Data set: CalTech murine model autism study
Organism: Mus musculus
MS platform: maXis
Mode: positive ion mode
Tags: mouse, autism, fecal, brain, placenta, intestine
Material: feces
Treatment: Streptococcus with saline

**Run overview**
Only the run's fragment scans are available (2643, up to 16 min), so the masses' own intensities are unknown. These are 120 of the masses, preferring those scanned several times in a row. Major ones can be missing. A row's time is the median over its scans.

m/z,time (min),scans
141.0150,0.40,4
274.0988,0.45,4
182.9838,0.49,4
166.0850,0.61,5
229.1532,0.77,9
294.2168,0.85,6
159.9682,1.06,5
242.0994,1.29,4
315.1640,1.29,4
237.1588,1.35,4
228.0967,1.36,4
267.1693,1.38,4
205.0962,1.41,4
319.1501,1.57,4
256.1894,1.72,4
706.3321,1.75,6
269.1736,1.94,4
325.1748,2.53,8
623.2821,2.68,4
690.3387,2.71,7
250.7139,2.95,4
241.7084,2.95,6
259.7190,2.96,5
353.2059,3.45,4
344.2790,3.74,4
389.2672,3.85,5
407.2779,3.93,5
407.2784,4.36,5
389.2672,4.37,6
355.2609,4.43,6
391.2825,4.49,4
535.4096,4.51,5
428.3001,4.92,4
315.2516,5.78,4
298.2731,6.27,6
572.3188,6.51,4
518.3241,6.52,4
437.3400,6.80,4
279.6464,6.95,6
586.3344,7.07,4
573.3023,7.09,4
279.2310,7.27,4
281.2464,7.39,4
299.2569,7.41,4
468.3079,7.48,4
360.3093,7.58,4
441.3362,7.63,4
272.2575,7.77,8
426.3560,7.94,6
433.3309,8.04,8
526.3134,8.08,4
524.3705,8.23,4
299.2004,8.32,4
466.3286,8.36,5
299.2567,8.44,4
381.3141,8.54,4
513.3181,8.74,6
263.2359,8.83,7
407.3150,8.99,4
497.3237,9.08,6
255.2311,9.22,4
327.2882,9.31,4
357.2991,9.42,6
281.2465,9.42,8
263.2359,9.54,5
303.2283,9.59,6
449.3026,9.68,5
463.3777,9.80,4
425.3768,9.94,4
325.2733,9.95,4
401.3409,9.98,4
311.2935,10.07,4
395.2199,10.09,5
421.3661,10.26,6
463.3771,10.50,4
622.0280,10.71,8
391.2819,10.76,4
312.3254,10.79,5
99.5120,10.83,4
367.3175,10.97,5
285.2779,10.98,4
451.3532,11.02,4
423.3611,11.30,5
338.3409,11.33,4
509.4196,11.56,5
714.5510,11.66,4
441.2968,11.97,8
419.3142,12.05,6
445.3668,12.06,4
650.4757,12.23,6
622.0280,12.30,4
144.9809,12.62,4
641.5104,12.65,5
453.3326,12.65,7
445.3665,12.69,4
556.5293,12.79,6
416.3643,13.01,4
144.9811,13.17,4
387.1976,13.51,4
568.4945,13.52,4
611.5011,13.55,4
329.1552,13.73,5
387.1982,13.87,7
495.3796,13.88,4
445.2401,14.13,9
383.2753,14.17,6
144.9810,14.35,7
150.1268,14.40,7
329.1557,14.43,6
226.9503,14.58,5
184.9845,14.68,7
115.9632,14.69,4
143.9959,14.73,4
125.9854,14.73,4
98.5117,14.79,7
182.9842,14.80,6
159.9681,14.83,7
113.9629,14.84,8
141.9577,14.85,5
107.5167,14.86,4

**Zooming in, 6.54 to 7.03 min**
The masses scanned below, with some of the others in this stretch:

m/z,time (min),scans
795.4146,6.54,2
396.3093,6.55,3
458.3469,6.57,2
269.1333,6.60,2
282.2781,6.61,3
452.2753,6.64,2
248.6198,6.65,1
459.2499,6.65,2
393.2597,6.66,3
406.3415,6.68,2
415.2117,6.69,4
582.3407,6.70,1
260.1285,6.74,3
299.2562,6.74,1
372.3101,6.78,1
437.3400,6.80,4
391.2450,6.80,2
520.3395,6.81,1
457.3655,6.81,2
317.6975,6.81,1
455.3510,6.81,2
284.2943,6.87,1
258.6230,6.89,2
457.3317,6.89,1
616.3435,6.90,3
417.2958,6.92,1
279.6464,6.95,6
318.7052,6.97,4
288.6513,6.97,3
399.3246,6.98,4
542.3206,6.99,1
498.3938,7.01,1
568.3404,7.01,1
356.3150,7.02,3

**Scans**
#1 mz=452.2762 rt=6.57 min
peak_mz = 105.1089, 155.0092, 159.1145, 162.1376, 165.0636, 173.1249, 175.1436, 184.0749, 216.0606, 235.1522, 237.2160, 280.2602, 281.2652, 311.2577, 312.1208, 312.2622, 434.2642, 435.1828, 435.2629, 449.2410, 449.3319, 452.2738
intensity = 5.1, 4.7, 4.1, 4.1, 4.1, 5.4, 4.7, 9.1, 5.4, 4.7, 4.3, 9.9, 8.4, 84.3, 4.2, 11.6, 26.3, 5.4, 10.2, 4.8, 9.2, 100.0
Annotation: The ion is C21H43NO7P+. Class: Glycerophospholipids. This scan alone may not settle the call.
Peak assignments:
452.2738: precursor
434.2642: C21H41NO6P+ loss of H2O
312.1208: C11H23NO7P+
311.2577: C19H35O3+
184.0749: C12H10NO+
155.0092: C3H8O5P+

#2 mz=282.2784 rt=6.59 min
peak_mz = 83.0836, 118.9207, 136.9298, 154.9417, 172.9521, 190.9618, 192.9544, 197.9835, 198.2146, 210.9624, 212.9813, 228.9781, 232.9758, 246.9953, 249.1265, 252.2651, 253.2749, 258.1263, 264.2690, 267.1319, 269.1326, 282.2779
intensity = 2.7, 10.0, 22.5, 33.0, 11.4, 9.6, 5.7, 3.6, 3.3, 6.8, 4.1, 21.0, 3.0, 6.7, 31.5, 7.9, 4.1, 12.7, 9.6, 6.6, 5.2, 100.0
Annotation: The ion is C18H36NO+. This scan alone may not settle the call. Some main peaks are unassigned, so the spectrum may be mixed.

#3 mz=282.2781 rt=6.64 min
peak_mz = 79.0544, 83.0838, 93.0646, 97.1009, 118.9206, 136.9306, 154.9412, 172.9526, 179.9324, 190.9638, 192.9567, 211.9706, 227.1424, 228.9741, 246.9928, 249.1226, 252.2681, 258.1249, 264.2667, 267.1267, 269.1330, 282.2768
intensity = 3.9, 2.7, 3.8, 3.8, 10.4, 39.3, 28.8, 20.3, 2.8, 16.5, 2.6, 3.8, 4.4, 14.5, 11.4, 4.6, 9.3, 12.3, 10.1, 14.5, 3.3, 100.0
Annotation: Tentative composition C18H36NO+. This scan alone may not settle the call. Some main peaks are unassigned, so the spectrum may be mixed.

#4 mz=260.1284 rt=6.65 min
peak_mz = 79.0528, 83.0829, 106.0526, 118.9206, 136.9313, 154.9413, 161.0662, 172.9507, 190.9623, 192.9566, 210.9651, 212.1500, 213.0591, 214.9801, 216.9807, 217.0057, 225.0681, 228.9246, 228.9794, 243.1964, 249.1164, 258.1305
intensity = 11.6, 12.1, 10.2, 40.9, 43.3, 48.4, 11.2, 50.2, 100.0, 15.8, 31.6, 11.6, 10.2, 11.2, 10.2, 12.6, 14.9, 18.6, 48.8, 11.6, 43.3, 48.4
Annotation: Likely inorganic or metal-containing ion. This scan alone may not settle the call.

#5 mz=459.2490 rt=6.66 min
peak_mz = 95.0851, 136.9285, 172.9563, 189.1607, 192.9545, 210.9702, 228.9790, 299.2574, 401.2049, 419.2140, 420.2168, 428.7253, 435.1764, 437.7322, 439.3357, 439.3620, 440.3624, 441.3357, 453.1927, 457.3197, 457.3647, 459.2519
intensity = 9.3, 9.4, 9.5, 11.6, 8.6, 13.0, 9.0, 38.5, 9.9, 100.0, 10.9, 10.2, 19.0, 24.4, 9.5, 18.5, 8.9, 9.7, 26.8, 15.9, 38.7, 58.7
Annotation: By mass alone: 95.0851 C7H11+. No formula scored well. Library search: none.

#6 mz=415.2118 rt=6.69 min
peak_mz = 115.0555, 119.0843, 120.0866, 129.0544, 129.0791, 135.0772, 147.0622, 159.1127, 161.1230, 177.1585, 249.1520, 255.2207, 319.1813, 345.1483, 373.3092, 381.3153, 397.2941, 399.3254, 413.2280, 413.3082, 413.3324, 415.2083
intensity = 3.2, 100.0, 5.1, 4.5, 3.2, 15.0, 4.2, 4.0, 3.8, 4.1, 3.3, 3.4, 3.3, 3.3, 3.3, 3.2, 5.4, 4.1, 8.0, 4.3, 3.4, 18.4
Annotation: Tentative composition C24H31O6+.
Peak assignments:
415.2083: precursor
129.0544: C6H9O3+
119.0843: C9H11+

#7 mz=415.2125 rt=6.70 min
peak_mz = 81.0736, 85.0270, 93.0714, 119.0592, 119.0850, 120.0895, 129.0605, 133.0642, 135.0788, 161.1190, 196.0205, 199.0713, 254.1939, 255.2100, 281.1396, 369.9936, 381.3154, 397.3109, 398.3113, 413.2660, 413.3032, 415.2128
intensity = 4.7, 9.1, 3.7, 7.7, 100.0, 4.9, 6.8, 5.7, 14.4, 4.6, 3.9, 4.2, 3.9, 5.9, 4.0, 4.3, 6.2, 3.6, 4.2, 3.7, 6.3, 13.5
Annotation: The ion is C24H31O6+. This scan alone may not settle the call.
Peak assignments:
415.2128: precursor
255.2100: C19H27+
133.0642: C9H9O+
119.0850: C9H11+
85.0270: C4H5O2+

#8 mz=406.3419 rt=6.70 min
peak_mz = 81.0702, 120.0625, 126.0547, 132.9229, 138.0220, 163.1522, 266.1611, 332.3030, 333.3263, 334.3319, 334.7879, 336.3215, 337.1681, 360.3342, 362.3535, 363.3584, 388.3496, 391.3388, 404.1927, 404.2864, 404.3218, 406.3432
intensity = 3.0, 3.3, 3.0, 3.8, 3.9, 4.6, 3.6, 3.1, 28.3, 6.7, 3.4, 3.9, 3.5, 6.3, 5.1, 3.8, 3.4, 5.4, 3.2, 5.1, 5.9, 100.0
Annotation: The ion is C24H44N3O2+. This scan alone may not settle the call.

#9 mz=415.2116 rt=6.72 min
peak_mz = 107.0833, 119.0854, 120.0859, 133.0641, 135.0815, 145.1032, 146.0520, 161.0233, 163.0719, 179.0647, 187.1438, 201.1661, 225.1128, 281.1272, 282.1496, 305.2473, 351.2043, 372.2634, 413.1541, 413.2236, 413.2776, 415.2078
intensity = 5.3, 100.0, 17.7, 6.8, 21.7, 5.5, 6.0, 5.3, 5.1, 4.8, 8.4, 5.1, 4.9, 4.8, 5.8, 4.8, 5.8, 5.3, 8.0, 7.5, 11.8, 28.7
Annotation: Tentative composition C24H31O6+.
Candidates for C24H30O6 [M+H]+, with the chance of each:
Austinoneol, C=C1C2(C)CC3=C(C)C4(C=CC(=O)OC4(C)C)CCC3(C)C1(C(=O)OC)C(=O)C2O (0.18)
not listed (0.82)
Peak assignments:
415.2078: precursor
161.0233: C9H5O3+
133.0641: C9H9O+
119.0854: C9H11+

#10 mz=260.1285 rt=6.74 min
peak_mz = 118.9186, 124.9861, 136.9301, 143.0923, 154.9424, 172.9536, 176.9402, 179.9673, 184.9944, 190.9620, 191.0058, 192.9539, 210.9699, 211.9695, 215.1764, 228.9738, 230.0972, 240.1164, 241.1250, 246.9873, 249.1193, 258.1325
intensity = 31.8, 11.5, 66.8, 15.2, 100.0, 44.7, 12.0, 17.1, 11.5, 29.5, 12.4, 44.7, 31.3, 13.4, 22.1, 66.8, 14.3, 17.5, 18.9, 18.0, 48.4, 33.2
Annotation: Likely inorganic or metal-containing ion.

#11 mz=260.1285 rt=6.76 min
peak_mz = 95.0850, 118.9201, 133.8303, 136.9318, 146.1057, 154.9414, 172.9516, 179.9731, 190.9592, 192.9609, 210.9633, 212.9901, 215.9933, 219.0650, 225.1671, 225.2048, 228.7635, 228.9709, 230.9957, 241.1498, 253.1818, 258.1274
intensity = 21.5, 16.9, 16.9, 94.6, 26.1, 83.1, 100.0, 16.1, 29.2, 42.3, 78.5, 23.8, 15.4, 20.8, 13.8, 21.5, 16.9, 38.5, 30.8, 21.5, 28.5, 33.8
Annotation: Likely inorganic or metal-containing ion. This scan alone may not settle the call.

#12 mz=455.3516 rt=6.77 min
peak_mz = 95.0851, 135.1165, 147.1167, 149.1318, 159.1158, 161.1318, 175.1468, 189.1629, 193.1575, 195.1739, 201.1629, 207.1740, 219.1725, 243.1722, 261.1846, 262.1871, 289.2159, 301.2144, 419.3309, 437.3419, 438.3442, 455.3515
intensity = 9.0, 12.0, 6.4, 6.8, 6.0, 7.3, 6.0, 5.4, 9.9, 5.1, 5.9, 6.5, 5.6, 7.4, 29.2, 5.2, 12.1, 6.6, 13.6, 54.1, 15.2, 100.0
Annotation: Likely formula C30H46O3 ([M+H]+, ion C30H47O3+). Class: Prenol lipids.
Peak assignments:
455.3515: precursor
419.3309: C30H43O+ loss of 2 H2O
301.2144: C20H29O2+
289.2159: C19H29O2+
261.1846: C17H25O2+
243.1722: C17H23O+
219.1725: C15H23O+
207.1740: C14H23O+
201.1629: C15H21+
195.1739: C13H23O+
193.1575: C13H21O+
189.1629: C14H21+
175.1468: C13H19+
161.1318: C12H17+
159.1158: C12H15+
149.1318: C11H17+
147.1167: C11H15+
135.1165: C10H15+
95.0851: C7H11+

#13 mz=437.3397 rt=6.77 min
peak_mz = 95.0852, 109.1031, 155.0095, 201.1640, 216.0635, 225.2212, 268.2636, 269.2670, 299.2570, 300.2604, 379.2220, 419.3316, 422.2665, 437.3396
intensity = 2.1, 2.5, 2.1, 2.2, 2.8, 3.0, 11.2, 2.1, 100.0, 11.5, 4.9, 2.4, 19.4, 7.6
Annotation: The ion is C30H45O2+. This scan alone may not settle the call. Some main peaks are unassigned, so the spectrum may be mixed.

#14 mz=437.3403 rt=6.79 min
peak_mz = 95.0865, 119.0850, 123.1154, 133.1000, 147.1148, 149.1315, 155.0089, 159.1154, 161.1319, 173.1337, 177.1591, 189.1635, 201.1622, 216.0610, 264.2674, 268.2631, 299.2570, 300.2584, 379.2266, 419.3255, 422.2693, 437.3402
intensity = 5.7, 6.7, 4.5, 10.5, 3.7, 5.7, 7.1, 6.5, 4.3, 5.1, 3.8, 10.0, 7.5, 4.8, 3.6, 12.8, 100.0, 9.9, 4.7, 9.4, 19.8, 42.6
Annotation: The ion is C30H45O2+. This scan alone may not settle the call. Some main peaks are unassigned, so the spectrum may be mixed.

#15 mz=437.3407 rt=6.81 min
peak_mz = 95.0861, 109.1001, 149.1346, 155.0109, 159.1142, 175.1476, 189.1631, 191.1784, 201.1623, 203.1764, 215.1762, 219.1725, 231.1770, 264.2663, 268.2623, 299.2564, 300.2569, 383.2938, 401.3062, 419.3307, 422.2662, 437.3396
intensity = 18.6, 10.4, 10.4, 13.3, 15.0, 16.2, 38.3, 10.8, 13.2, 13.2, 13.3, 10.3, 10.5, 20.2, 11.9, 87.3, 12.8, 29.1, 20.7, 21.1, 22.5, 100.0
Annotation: The ion is C30H45O2+.

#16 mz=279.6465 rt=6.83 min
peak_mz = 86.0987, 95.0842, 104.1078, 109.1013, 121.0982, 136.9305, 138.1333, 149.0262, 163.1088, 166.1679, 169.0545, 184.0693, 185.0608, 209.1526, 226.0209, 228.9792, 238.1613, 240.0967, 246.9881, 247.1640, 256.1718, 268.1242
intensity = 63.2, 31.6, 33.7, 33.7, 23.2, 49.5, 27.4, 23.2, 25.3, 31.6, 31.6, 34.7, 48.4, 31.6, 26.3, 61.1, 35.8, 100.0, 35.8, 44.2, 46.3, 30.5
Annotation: No formula scored well. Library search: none.

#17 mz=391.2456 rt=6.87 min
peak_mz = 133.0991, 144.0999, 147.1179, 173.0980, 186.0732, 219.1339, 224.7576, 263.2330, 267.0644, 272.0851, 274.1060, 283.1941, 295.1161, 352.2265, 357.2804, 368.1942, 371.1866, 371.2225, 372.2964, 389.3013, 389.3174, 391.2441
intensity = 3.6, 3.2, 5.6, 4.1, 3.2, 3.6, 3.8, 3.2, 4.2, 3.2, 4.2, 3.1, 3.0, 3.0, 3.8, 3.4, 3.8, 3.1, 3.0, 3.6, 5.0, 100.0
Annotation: Tentative composition C21H36NaO5+. Another ion of the same compound would help confirm this.

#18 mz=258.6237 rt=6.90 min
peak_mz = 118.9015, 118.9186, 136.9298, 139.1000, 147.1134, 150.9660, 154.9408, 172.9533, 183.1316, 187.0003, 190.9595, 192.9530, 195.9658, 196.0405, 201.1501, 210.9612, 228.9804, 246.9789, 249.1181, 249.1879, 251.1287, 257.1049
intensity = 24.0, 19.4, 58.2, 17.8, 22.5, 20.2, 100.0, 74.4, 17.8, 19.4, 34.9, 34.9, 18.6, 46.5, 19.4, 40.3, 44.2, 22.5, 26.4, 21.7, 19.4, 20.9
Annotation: Likely inorganic or metal-containing ion. This scan alone may not settle the call.

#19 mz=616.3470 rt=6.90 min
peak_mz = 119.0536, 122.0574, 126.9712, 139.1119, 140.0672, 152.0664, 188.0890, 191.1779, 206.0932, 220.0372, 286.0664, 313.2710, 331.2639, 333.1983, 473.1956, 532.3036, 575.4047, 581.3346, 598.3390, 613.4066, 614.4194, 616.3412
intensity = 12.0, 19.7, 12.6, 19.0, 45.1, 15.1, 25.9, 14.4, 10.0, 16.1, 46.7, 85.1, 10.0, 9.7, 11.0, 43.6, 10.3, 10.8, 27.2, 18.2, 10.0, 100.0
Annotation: Tentative composition C27H55NO12P+. This scan alone may not settle the call.
Candidates for C27H54NO12P [M+H]+, with the chance of each:
CCCCCCCCCCCCCCCC(=O)OCC(O)COP(=O)(O)OCCNCC1(O)OCC(O)C(O)C1O (0.14)
CCCCCCCCCCCCCCCC(=O)OC(CO)COP(=O)(O)OCCNCC1(O)OCC(O)C(O)C1O (0.06)
not listed (0.80)
Peak assignments:
616.3412: precursor
532.3036: C26H47NO8P+
313.2710: C19H37O3+
286.0664: C8H17NO8P+
206.0932: C8H17NO3P+
191.1779: C14H23+
139.1119: C9H15O+

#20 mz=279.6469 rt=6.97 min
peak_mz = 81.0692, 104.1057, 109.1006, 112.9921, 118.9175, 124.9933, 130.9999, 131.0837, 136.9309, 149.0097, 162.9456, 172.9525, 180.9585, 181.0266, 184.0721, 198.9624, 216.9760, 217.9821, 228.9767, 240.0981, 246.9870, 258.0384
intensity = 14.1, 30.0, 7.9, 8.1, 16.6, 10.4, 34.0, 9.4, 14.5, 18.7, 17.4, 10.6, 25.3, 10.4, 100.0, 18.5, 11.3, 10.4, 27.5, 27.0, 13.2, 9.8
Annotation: No formula scored well. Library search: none.

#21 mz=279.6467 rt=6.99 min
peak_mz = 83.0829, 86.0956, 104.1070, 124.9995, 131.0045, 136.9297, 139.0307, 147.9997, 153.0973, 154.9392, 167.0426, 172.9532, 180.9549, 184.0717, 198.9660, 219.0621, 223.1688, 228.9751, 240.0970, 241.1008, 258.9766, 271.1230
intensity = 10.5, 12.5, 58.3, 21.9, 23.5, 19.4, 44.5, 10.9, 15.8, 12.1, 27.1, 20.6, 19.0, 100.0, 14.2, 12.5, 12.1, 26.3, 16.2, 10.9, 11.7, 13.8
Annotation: No formula scored well. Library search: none.

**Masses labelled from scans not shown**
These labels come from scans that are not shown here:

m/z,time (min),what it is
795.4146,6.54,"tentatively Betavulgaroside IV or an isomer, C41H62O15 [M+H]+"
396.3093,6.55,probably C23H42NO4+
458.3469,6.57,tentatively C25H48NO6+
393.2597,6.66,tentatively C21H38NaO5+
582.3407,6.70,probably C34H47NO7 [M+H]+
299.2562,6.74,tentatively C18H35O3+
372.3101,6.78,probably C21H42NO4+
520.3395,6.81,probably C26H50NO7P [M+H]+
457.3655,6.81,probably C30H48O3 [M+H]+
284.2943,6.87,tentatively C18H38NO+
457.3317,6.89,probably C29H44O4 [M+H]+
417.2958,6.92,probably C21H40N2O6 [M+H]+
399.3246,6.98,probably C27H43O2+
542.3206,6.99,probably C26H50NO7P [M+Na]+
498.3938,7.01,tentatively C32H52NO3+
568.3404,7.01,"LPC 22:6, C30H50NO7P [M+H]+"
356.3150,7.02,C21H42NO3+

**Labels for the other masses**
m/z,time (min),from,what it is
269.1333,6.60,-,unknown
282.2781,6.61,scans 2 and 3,probably C18H36NO+ (the spectrum may be mixed)
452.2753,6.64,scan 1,probably C21H43NO7P+
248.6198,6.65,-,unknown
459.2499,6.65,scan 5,unknown
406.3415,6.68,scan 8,probably C24H44N3O2+
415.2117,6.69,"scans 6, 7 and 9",tentatively C24H31O6+
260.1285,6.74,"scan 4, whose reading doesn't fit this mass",unknown
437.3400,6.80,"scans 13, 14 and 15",probably C30H45O2+ (the spectrum may be mixed)
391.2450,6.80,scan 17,tentatively C21H36NaO5+
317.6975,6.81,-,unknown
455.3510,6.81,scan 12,probably C30H46O3 [M+H]+
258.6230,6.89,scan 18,probably an inorganic or metal-containing ion
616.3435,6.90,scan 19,tentatively C27H55NO12P+
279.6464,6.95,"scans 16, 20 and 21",unknown
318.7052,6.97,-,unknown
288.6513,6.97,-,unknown